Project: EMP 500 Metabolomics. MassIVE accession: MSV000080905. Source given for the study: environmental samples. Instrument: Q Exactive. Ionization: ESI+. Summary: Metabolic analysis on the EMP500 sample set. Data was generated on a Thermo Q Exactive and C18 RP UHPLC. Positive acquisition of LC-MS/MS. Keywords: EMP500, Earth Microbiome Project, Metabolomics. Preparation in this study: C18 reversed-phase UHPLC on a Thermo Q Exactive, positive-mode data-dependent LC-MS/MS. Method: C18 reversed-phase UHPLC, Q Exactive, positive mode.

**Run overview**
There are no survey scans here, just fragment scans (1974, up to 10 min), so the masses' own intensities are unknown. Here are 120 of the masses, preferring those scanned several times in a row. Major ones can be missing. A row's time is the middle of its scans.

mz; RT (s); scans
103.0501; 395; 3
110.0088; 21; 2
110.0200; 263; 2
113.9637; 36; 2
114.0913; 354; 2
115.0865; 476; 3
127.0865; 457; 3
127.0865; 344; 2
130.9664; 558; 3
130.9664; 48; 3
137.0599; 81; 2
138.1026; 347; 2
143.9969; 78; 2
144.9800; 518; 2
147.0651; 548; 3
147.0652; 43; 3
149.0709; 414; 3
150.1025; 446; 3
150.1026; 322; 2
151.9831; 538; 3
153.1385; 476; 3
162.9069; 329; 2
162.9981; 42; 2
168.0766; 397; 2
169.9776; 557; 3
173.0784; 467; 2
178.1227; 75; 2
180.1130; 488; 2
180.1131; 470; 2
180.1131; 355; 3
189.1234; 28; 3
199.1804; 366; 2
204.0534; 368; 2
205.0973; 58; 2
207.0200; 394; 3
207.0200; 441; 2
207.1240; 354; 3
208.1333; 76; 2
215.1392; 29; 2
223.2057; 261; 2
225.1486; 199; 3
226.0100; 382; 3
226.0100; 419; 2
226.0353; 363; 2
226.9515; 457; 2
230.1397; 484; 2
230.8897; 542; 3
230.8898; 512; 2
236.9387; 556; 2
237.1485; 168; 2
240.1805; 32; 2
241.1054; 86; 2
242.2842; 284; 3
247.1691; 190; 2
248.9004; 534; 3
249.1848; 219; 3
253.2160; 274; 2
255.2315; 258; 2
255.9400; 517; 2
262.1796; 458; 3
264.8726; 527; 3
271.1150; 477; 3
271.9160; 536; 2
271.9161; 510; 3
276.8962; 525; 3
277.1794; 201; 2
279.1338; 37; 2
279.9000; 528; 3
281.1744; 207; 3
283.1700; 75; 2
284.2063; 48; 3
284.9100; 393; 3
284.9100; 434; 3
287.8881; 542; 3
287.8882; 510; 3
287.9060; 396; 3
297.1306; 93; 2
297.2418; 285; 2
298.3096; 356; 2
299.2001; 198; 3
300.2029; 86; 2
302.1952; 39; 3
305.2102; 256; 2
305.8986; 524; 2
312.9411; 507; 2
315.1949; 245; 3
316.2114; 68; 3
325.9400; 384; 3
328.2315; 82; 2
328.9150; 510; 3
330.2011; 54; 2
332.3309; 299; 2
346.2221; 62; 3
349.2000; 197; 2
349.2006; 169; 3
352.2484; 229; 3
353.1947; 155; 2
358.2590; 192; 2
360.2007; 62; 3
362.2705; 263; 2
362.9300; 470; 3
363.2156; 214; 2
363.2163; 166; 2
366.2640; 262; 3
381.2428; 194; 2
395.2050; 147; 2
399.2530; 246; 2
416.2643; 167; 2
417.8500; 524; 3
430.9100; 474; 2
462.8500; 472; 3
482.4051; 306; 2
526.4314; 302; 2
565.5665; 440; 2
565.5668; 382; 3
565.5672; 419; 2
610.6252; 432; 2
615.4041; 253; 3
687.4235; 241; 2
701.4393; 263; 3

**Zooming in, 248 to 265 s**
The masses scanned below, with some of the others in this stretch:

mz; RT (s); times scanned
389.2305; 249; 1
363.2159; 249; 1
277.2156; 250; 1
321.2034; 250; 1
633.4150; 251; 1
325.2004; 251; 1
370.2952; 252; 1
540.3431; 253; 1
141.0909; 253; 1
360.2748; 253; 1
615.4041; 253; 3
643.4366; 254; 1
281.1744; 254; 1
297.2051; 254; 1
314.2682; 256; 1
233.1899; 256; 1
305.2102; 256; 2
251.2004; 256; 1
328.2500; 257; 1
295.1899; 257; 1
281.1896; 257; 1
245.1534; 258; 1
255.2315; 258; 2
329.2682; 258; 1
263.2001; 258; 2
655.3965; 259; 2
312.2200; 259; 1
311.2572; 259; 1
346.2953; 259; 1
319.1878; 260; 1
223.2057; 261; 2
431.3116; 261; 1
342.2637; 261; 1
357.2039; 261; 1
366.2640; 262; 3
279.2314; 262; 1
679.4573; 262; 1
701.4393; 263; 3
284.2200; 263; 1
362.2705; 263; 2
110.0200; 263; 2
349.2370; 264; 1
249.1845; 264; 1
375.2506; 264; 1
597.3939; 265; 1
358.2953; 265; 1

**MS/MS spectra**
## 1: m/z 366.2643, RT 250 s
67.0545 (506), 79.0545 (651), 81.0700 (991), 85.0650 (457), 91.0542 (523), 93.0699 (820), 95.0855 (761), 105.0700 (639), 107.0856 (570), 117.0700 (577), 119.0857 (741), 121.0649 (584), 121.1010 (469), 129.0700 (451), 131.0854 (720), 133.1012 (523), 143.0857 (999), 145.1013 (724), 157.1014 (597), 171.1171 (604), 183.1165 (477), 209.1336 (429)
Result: Composition C21H36NO4+; not identified further. (p = 1.00).
Peak formulas, by exact mass:
- 183.1165 = C14H15+
- 171.1171 = C13H15+
- 157.1014 = C12H13+
- 145.1013 = C11H13+
- 143.0857 = C11H11+
- 133.1012 = C10H13+
- 131.0854 = C10H11+
- 129.0700 = C10H9+
- 121.1010 = C9H13+
- 121.0649 = C8H9O+
- 119.0857 = C9H11+
- 117.0700 = C9H9+
- 107.0856 = C8H11+
- 105.0700 = C8H9+
- 95.0855 = C7H11+
- 93.0699 = C7H9+
- 91.0542 = C7H7+
- 85.0650 = C5H9O+
- 81.0700 = C6H9+
- 79.0545 = C6H7+
- 67.0545 = C5H7+

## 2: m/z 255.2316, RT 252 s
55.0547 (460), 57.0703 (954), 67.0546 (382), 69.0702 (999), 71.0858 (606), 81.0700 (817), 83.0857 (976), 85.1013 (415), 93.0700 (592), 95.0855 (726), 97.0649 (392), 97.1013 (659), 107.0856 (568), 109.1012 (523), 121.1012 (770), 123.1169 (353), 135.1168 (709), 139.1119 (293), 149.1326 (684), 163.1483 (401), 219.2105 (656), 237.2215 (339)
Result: Composition C16H31O2+; not identified further. (p = 1.00). Class: Fatty Acyls.
Peak formulas, by exact mass:
- 237.2215 = C16H29O+ loss of H2O
- 219.2105 = C16H27+ loss of 2 H2O
- 139.1119 = C9H15O+
- 135.1168 = C10H15+
- 123.1169 = C9H15+
- 121.1012 = C9H13+
- 109.1012 = C8H13+
- 107.0856 = C8H11+
- 97.1013 = C7H13+
- 97.0649 = C6H9O+
- 95.0855 = C7H11+
- 93.0700 = C7H9+
- 85.1013 = C6H13+
- 83.0857 = C6H11+
- 81.0700 = C6H9+
- 71.0858 = C5H11+
- 69.0702 = C5H9+
- 67.0546 = C5H7+
- 57.0703 = C4H9+
- 55.0547 = C4H7+

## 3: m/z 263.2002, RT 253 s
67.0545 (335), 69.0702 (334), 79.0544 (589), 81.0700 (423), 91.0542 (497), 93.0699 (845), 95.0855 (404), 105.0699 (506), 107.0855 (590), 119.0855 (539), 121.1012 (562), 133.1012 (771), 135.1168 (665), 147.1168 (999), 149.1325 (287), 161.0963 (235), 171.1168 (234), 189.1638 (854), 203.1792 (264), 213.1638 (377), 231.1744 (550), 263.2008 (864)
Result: Composition C17H27O2+; not identified further. (p = 1.00).
Peak formulas, by exact mass:
- 263.2008 = precursor
- 231.1744 = C16H23O+ loss of CH4O
- 213.1638 = C16H21+
- 203.1792 = C15H23+ loss of C2H4O2
- 189.1638 = C14H21+ loss of C3H6O2
- 161.0963 = C11H13O+
- 149.1325 = C11H17+
- 147.1168 = C11H15+
- 135.1168 = C10H15+
- 133.1012 = C10H13+
- 121.1012 = C9H13+
- 119.0855 = C9H11+
- 107.0855 = C8H11+
- 105.0699 = C8H9+
- 95.0855 = C7H11+
- 93.0699 = C7H9+
- 91.0542 = C7H7+
- 81.0700 = C6H9+
- 79.0544 = C6H7+
- 69.0702 = C5H9+
- 67.0545 = C5H7+

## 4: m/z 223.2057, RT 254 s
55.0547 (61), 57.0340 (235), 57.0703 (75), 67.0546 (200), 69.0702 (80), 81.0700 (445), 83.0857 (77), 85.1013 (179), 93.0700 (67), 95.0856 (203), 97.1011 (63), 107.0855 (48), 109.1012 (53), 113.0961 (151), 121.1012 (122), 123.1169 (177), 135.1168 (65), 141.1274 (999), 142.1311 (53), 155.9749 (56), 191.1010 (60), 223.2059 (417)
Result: Composition C15H27O+; not identified further. (p = 1.00).
Peak formulas, by exact mass:
- 223.2059 = precursor
- 141.1274 = C9H17O+ loss of C6H10
- 135.1168 = C10H15+ loss of C5H12O
- 123.1169 = C9H15+
- 121.1012 = C9H13+
- 113.0961 = C7H13O+
- 109.1012 = C8H13+
- 107.0855 = C8H11+
- 97.1011 = C7H13+
- 95.0856 = C7H11+
- 93.0700 = C7H9+
- 85.1013 = C6H13+
- 83.0857 = C6H11+
- 81.0700 = C6H9+
- 69.0702 = C5H9+
- 67.0546 = C5H7+
- 57.0703 = C4H9+
- 57.0340 = C3H5O+
- 55.0547 = C4H7+

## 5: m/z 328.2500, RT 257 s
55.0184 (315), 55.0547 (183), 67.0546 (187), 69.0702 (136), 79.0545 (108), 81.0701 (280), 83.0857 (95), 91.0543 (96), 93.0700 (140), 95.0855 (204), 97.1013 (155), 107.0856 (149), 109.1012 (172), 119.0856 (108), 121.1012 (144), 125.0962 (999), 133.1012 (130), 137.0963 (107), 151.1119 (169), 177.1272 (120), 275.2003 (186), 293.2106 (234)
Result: Likely formula C18H30O4 ([M+NH4]+, ion C18H34NO4+). (p = 0.98).
Peak formulas, by exact mass:
- 293.2106 = C18H29O3+ loss of H2O + NH3
- 275.2003 = C18H27O2+ loss of 2 H2O + NH3
- 177.1272 = C12H17O+
- 151.1119 = C10H15O+
- 137.0963 = C9H13O+
- 133.1012 = C10H13+
- 125.0962 = C8H13O+
- 121.1012 = C9H13+
- 119.0856 = C9H11+
- 109.1012 = C8H13+
- 107.0856 = C8H11+
- 97.1013 = C7H13+
- 95.0855 = C7H11+
- 93.0700 = C7H9+
- 91.0543 = C7H7+
- 83.0857 = C6H11+
- 81.0701 = C6H9+
- 79.0545 = C6H7+
- 69.0702 = C5H9+
- 67.0546 = C5H7+
- 55.0547 = C4H7+
- 55.0184 = C3H3O+

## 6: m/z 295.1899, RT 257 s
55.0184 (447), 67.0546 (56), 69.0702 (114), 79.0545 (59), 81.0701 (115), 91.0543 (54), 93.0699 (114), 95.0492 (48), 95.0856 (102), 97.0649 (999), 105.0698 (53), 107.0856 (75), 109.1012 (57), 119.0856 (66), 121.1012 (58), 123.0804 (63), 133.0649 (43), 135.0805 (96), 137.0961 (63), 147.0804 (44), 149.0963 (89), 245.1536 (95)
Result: Likely formula C17H26O4 ([M+H]+, ion C17H27O4+). (p = 0.84).
Structure candidates for C17H26O4 [M+H]+, most likely first:
- 14-methoxy-7-oxohexadeca-8,10,12-trienoic acid, CCC(C=CC=CC=CC(=O)CCCCCC(=O)O)OC (0.06)
- not listed (0.94)
Peak formulas, by exact mass:
- 245.1536 = C16H21O2+
- 149.0963 = C10H13O+
- 147.0804 = C10H11O+
- 137.0961 = C9H13O+
- 135.0805 = C9H11O+
- 133.0649 = C9H9O+
- 123.0804 = C8H11O+
- 121.1012 = C9H13+
- 119.0856 = C9H11+
- 109.1012 = C8H13+
- 107.0856 = C8H11+
- 105.0698 = C8H9+
- 97.0649 = C6H9O+
- 95.0856 = C7H11+
- 95.0492 = C6H7O+
- 93.0699 = C7H9+
- 91.0543 = C7H7+
- 81.0701 = C6H9+
- 79.0545 = C6H7+
- 69.0702 = C5H9+
- 67.0546 = C5H7+
- 55.0184 = C3H3O+

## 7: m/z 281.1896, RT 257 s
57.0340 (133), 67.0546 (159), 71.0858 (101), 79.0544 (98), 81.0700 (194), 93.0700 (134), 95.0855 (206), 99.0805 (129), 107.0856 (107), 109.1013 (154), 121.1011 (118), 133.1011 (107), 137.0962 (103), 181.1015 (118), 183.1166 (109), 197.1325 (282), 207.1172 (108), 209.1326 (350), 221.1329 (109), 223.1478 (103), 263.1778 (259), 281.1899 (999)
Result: Composition C20H25O+; not identified further. (p = 0.99).
Peak formulas, by exact mass:
- 281.1899 = precursor
- 223.1478 = C17H19+ loss of C3H6O
- 221.1329 = C17H17+ loss of C3H8O
- 209.1326 = C16H17+ loss of C4H8O
- 207.1172 = C16H15+ loss of C4H10O
- 197.1325 = C15H17+ loss of C5H8O
- 183.1166 = C14H15+ loss of C6H10O
- 181.1015 = C14H13+
- 137.0962 = C9H13O+
- 133.1011 = C10H13+
- 121.1011 = C9H13+
- 109.1013 = C8H13+
- 107.0856 = C8H11+
- 99.0805 = C6H11O+
- 95.0855 = C7H11+
- 93.0700 = C7H9+
- 81.0700 = C6H9+
- 79.0544 = C6H7+
- 71.0858 = C5H11+
- 67.0546 = C5H7+
- 57.0340 = C3H5O+

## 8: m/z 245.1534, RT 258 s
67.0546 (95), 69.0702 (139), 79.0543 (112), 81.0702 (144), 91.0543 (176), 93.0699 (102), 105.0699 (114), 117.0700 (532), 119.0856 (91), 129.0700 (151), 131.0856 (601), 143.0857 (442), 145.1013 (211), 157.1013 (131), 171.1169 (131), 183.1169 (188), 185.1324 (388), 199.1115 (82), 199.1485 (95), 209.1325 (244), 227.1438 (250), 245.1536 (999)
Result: Composition C16H21O2+; not identified further. (p = 1.00).
Peak formulas, by exact mass:
- 245.1536 = precursor
- 227.1438 = C16H19O+ loss of H2O
- 209.1325 = C16H17+ loss of 2 H2O
- 199.1485 = C15H19+ loss of CH2O2
- 199.1115 = C14H15O+ loss of C2H6O
- 185.1324 = C14H17+ loss of C2H4O2
- 183.1169 = C14H15+ loss of C2H6O2
- 171.1169 = C13H15+ loss of C3H6O2
- 157.1013 = C12H13+ loss of C4H8O2
- 145.1013 = C11H13+
- 143.0857 = C11H11+
- 131.0856 = C10H11+
- 129.0700 = C10H9+
- 119.0856 = C9H11+
- 117.0700 = C9H9+
- 105.0699 = C8H9+
- 93.0699 = C7H9+
- 91.0543 = C7H7+
- 81.0702 = C6H9+
- 79.0543 = C6H7+
- 69.0702 = C5H9+
- 67.0546 = C5H7+

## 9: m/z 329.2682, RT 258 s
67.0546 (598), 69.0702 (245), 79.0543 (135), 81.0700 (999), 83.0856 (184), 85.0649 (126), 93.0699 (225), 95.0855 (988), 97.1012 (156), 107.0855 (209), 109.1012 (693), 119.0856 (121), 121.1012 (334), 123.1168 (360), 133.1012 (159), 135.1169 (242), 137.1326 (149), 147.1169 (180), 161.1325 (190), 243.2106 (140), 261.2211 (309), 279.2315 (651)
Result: Likely formula C19H36O4 ([M+H]+, ion C19H37O4+). (p = 0.87).
Peak formulas, by exact mass:
- 279.2315 = C18H31O2+
- 261.2211 = C18H29O+
- 243.2106 = C18H27+
- 161.1325 = C12H17+
- 147.1169 = C11H15+
- 137.1326 = C10H17+
- 135.1169 = C10H15+
- 133.1012 = C10H13+
- 123.1168 = C9H15+
- 121.1012 = C9H13+
- 119.0856 = C9H11+
- 109.1012 = C8H13+
- 107.0855 = C8H11+
- 97.1012 = C7H13+
- 95.0855 = C7H11+
- 93.0699 = C7H9+
- 85.0649 = C5H9O+
- 83.0856 = C6H11+
- 81.0700 = C6H9+
- 79.0543 = C6H7+
- 69.0702 = C5H9+
- 67.0546 = C5H7+

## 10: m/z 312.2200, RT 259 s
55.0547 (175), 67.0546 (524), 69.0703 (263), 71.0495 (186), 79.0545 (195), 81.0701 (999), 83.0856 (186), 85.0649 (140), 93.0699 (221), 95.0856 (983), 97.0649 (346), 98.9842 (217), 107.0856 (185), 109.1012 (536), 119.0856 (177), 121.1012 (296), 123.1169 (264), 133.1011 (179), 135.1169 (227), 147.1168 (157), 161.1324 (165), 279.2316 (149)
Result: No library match. No confident formula. Small ions: 161.1324 C12H17+, 147.1168 C11H15+, 135.1169 C10H15+, 133.1011 C10H13+, 123.1169 C9H15+, 121.1012 C9H13+, 119.0856 C9H11+, 109.1012 C8H13+, 107.0856 C8H11+, 95.0856 C7H11+, 93.0699 C7H9+, 83.0856 C6H11+, 81.0701 C6H9+, 79.0545 C6H7+, 71.0495 C4H7O+, 69.0703 C5H9+, 67.0546 C5H7+, 55.0547 C4H7+.

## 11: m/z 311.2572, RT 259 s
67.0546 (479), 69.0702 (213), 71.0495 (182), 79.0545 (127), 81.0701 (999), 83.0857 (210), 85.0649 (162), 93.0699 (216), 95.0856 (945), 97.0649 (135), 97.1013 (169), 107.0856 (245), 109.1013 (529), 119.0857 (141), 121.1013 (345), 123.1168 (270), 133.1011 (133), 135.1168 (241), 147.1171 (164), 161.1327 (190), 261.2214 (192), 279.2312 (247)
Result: Appears at about the same time as scan 9, and together they fit one molecule, C19H36O4, as [M+H]+ there and [M+H-H2O]+ here. The ion is then C19H35O3+.
Peak formulas, by exact mass:
- 279.2312 = C18H31O2+ loss of CH4O
- 261.2214 = C18H29O+
- 161.1327 = C12H17+
- 147.1171 = C11H15+
- 135.1168 = C10H15+
- 133.1011 = C10H13+
- 123.1168 = C9H15+
- 121.1013 = C9H13+
- 119.0857 = C9H11+
- 109.1013 = C8H13+
- 107.0856 = C8H11+
- 97.1013 = C7H13+
- 97.0649 = C6H9O+
- 95.0856 = C7H11+
- 93.0699 = C7H9+
- 85.0649 = C5H9O+
- 83.0857 = C6H11+
- 81.0701 = C6H9+
- 79.0545 = C6H7+
- 71.0495 = C4H7O+
- 69.0702 = C5H9+
- 67.0546 = C5H7+

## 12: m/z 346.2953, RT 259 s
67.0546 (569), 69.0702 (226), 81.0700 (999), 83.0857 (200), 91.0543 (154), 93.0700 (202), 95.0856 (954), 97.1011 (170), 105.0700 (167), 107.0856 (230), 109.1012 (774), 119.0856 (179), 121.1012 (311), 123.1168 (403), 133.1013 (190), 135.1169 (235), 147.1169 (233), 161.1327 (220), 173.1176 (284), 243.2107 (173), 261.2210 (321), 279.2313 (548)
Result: Elutes with scan 9, and together they fit one molecule, C19H36O4, as [M+H]+ there and [M+NH4]+ here. So this ion is probably C19H40NO4+.
Peak formulas, by exact mass:
- 279.2313 = C18H31O2+
- 261.2210 = C18H29O+
- 243.2107 = C18H27+
- 173.1176 = C9H17O3+
- 161.1327 = C12H17+
- 147.1169 = C11H15+
- 135.1169 = C10H15+
- 133.1013 = C10H13+
- 123.1168 = C9H15+
- 121.1012 = C9H13+
- 119.0856 = C9H11+
- 109.1012 = C8H13+
- 107.0856 = C8H11+
- 105.0700 = C8H9+
- 97.1011 = C7H13+
- 95.0856 = C7H11+
- 93.0700 = C7H9+
- 91.0543 = C7H7+
- 83.0857 = C6H11+
- 81.0700 = C6H9+
- 69.0702 = C5H9+
- 67.0546 = C5H7+

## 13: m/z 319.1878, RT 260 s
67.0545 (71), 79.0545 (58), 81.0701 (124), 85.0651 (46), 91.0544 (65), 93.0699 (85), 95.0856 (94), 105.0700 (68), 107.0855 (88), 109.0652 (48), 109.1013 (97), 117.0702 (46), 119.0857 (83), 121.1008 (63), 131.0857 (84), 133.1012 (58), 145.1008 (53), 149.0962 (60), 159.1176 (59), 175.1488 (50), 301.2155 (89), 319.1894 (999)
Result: Tentative composition C17H28NaO4+. (p = 0.50).
Peak formulas, by exact mass:
- 319.1894 = precursor
- 175.1488 = C13H19+
- 159.1176 = C12H15+
- 149.0962 = C10H13O+
- 145.1008 = C11H13+
- 133.1012 = C10H13+
- 131.0857 = C10H11+
- 121.1008 = C9H13+
- 119.0857 = C9H11+
- 117.0702 = C9H9+
- 109.1013 = C8H13+
- 109.0652 = C7H9O+
- 107.0855 = C8H11+
- 105.0700 = C8H9+
- 95.0856 = C7H11+
- 93.0699 = C7H9+
- 91.0544 = C7H7+
- 85.0651 = C5H9O+
- 81.0701 = C6H9+
- 79.0545 = C6H7+
- 67.0545 = C5H7+

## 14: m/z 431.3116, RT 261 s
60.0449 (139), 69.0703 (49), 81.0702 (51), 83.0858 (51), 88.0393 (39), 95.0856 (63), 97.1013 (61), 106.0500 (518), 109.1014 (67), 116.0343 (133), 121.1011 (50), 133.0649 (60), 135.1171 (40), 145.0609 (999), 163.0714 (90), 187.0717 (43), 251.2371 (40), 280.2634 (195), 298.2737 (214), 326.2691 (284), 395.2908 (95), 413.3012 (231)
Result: Likely formula C22H42N2O6 ([M+H]+, ion C22H43N2O6+). (p = 0.99). Class: Carboxylic acids and derivatives.
Peak formulas, by exact mass:
- 413.3012 = C22H41N2O5+ loss of H2O
- 395.2908 = C22H39N2O4+ loss of 2 H2O
- 326.2691 = C19H36NO3+
- 298.2737 = C18H36NO2+
- 280.2634 = C18H34NO+
- 187.0717 = C7H11N2O4+
- 163.0714 = C5H11N2O4+
- 145.0609 = C5H9N2O3+
- 135.1171 = C10H15+
- 133.0649 = C9H9O+
- 121.1011 = C9H13+
- 116.0343 = C4H6NO3+
- 109.1014 = C8H13+
- 106.0500 = C3H8NO3+
- 97.1013 = C7H13+
- 95.0856 = C7H11+
- 83.0858 = C6H11+
- 81.0702 = C6H9+
- 69.0703 = C5H9+
- 60.0449 = C2H6NO+

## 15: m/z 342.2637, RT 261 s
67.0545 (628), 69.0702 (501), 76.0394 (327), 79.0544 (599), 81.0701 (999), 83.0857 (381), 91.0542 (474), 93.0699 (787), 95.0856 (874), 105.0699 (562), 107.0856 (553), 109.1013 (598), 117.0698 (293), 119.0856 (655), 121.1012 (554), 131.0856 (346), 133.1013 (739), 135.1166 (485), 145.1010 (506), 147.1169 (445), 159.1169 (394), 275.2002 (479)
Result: Composition C19H36NO4+; not identified further. (p = 1.00).
Peak formulas, by exact mass:
- 275.2002 = C18H27O2+
- 159.1169 = C12H15+
- 147.1169 = C11H15+
- 145.1010 = C11H13+
- 135.1166 = C10H15+
- 133.1013 = C10H13+
- 131.0856 = C10H11+
- 121.1012 = C9H13+
- 119.0856 = C9H11+
- 117.0698 = C9H9+
- 109.1013 = C8H13+
- 107.0856 = C8H11+
- 105.0699 = C8H9+
- 95.0856 = C7H11+
- 93.0699 = C7H9+
- 91.0542 = C7H7+
- 83.0857 = C6H11+
- 81.0701 = C6H9+
- 79.0544 = C6H7+
- 69.0702 = C5H9+
- 67.0545 = C5H7+

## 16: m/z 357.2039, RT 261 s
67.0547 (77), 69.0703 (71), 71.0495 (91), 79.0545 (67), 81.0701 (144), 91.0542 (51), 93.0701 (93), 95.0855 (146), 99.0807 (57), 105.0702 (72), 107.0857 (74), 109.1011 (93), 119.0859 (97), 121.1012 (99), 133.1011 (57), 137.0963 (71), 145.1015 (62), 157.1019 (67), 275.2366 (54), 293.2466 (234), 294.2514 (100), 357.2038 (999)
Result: Likely formula C20H30O4 ([M+Na]+, ion C20H30NaO4+). (p = 0.92).
Peak formulas, by exact mass:
- 357.2038 = precursor
- 157.1019 = C12H13+
- 145.1015 = C11H13+
- 137.0963 = C9H13O+
- 133.1011 = C10H13+
- 121.1012 = C9H13+
- 119.0859 = C9H11+
- 109.1011 = C8H13+
- 107.0857 = C8H11+
- 105.0702 = C8H9+
- 99.0807 = C6H11O+
- 95.0855 = C7H11+
- 93.0701 = C7H9+
- 91.0542 = C7H7+
- 81.0701 = C6H9+
- 79.0545 = C6H7+
- 71.0495 = C4H7O+
- 69.0703 = C5H9+
- 67.0547 = C5H7+

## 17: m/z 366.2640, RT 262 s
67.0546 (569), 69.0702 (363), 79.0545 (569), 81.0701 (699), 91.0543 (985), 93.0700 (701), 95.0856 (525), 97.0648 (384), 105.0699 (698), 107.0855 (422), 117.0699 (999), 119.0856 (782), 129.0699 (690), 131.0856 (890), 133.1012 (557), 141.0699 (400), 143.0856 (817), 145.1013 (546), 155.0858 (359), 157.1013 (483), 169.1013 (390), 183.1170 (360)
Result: Likely formula C21H32O4 ([M+NH4]+, ion C21H36NO4+). (p = 0.99).
Peak formulas, by exact mass:
- 183.1170 = C14H15+
- 169.1013 = C13H13+
- 157.1013 = C12H13+
- 155.0858 = C12H11+
- 145.1013 = C11H13+
- 143.0856 = C11H11+
- 141.0699 = C11H9+
- 133.1012 = C10H13+
- 131.0856 = C10H11+
- 129.0699 = C10H9+
- 119.0856 = C9H11+
- 117.0699 = C9H9+
- 107.0855 = C8H11+
- 105.0699 = C8H9+
- 97.0648 = C6H9O+
- 95.0856 = C7H11+
- 93.0700 = C7H9+
- 91.0543 = C7H7+
- 81.0701 = C6H9+
- 79.0545 = C6H7+
- 69.0702 = C5H9+
- 67.0546 = C5H7+

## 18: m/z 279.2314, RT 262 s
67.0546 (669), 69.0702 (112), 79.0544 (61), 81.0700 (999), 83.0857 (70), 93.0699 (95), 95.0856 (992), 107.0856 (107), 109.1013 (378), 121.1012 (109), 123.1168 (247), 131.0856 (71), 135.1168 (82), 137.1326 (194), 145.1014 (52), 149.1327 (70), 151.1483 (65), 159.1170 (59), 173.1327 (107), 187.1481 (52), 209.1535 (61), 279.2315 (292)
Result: Composition C18H31O2+; not identified further. (p = 1.00).
Peak formulas, by exact mass:
- 279.2315 = precursor
- 209.1535 = C13H21O2+ loss of C5H10
- 151.1483 = C11H19+
- 149.1327 = C11H17+
- 145.1014 = C11H13+
- 137.1326 = C10H17+
- 135.1168 = C10H15+
- 131.0856 = C10H11+
- 123.1168 = C9H15+
- 121.1012 = C9H13+
- 109.1013 = C8H13+
- 107.0856 = C8H11+
- 95.0856 = C7H11+
- 93.0699 = C7H9+
- 83.0857 = C6H11+
- 81.0700 = C6H9+
- 79.0544 = C6H7+
- 69.0702 = C5H9+
- 67.0546 = C5H7+

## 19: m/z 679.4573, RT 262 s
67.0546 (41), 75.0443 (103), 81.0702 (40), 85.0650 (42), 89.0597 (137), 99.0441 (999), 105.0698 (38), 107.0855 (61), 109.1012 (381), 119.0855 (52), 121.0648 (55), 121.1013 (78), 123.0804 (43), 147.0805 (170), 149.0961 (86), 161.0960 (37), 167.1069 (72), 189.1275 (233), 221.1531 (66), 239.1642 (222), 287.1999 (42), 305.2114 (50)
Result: Tentative composition C42H63O7+. This ion alone may not settle the call. (p = 0.87).
Peak formulas, by exact mass:
- 305.2114 = C19H29O3+
- 287.1999 = C19H27O2+
- 239.1642 = C14H23O3+
- 221.1531 = C14H21O2+
- 189.1275 = C13H17O+
- 167.1069 = C10H15O2+
- 149.0961 = C10H13O+
- 147.0805 = C10H11O+
- 123.0804 = C8H11O+
- 121.1013 = C9H13+
- 121.0648 = C8H9O+
- 119.0855 = C9H11+
- 109.1012 = C8H13+
- 107.0855 = C8H11+
- 99.0441 = C5H7O2+
- 85.0650 = C5H9O+
- 75.0443 = C3H7O2+
- 67.0546 = C5H7+

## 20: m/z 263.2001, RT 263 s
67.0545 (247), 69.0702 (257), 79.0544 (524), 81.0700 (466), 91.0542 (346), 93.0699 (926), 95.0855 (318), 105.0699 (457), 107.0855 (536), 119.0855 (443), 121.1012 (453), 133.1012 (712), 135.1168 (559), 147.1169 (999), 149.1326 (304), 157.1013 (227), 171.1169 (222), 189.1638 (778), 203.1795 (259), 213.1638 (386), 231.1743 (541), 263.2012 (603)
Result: Composition C17H27O2+; not identified further. (p = 1.00).
Peak formulas, by exact mass:
- 263.2012 = precursor
- 231.1743 = C16H23O+ loss of CH4O
- 213.1638 = C16H21+
- 203.1795 = C15H23+ loss of C2H4O2
- 189.1638 = C14H21+ loss of C3H6O2
- 149.1326 = C11H17+
- 147.1169 = C11H15+
- 135.1168 = C10H15+
- 133.1012 = C10H13+
- 121.1012 = C9H13+
- 119.0855 = C9H11+
- 107.0855 = C8H11+
- 105.0699 = C8H9+
- 95.0855 = C7H11+
- 93.0699 = C7H9+
- 91.0542 = C7H7+
- 81.0700 = C6H9+
- 79.0544 = C6H7+
- 69.0702 = C5H9+
- 67.0545 = C5H7+

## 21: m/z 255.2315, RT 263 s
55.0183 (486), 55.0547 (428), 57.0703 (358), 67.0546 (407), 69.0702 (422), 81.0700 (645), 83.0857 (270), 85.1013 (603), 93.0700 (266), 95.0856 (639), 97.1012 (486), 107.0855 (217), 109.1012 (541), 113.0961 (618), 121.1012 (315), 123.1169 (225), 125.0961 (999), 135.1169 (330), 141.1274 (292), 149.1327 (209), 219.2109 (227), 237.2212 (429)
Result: Likely formula C16H30O2 ([M+H]+, ion C16H31O2+). (p = 0.96). Class: Fatty Acyls.
Peak formulas, by exact mass:
- 237.2212 = C16H29O+ loss of H2O
- 219.2109 = C16H27+ loss of 2 H2O
- 141.1274 = C9H17O+
- 135.1169 = C10H15+
- 125.0961 = C8H13O+
- 123.1169 = C9H15+
- 121.1012 = C9H13+
- 113.0961 = C7H13O+
- 109.1012 = C8H13+
- 107.0855 = C8H11+
- 97.1012 = C7H13+
- 95.0856 = C7H11+
- 93.0700 = C7H9+
- 85.1013 = C6H13+
- 83.0857 = C6H11+
- 81.0700 = C6H9+
- 69.0702 = C5H9+
- 67.0546 = C5H7+
- 57.0703 = C4H9+
- 55.0547 = C4H7+
- 55.0183 = C3H3O+

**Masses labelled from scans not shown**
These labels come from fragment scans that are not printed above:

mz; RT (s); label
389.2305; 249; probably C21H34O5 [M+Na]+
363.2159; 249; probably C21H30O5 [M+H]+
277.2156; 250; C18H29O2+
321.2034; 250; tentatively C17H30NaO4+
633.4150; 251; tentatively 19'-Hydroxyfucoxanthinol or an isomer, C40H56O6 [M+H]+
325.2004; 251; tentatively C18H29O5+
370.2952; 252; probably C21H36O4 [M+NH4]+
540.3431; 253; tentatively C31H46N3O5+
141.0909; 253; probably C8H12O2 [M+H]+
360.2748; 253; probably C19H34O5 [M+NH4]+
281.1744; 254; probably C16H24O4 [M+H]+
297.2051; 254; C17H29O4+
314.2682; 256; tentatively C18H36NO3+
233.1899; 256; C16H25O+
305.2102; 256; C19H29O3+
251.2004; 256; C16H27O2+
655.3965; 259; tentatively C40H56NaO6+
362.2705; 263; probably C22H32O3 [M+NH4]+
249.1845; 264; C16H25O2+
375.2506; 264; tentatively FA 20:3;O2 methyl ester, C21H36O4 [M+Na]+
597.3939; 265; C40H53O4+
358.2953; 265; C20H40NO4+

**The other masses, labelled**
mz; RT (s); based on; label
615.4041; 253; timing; probably [M+H-H2O]+ of the molecule that gives 633.4150 (tentatively 19'-Hydroxyfucoxanthinol or an isomer)
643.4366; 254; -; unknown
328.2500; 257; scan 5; probably C18H30O4 [M+NH4]+
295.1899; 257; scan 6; probably C17H26O4 [M+H]+
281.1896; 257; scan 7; C20H25O+
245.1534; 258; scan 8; C16H21O2+
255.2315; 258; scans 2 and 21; probably C16H30O2 [M+H]+
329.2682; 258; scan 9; probably C19H36O4 [M+H]+
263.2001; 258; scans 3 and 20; C17H27O2+
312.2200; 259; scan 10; unknown
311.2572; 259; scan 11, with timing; probably [M+H-H2O]+ of the molecule that gives 329.2682 (C19H36O4)
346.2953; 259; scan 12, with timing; probably [M+NH4]+ of the molecule that gives 329.2682 (C19H36O4)
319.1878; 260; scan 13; tentatively C17H28NaO4+
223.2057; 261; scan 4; C15H27O+
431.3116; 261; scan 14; probably C22H42N2O6 [M+H]+
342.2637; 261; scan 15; C19H36NO4+
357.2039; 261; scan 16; probably C20H30O4 [M+Na]+
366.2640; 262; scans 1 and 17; probably C21H32O4 [M+NH4]+
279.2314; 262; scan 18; C18H31O2+
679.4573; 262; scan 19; tentatively C42H63O7+
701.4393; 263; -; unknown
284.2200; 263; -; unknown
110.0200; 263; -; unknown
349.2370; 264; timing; probably [M+H]+ of the molecule that gives 366.2640 (C21H32O4)

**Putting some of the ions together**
- At 251 s, 2 masses probably come from one molecule, tentatively 19'-Hydroxyfucoxanthinol or an isomer (C40H56O6): 633.4150 [M+H]+ and 615.4041 [M+H-H2O]+.
- At 258 s, 3 masses probably come from one molecule, C19H36O4: 329.2682 [M+H]+, 346.2953 [M+NH4]+ and 311.2572 [M+H-H2O]+.
- At 262 s, 2 masses probably come from one molecule, C21H32O4: 366.2640 [M+NH4]+ and 349.2370 [M+H]+.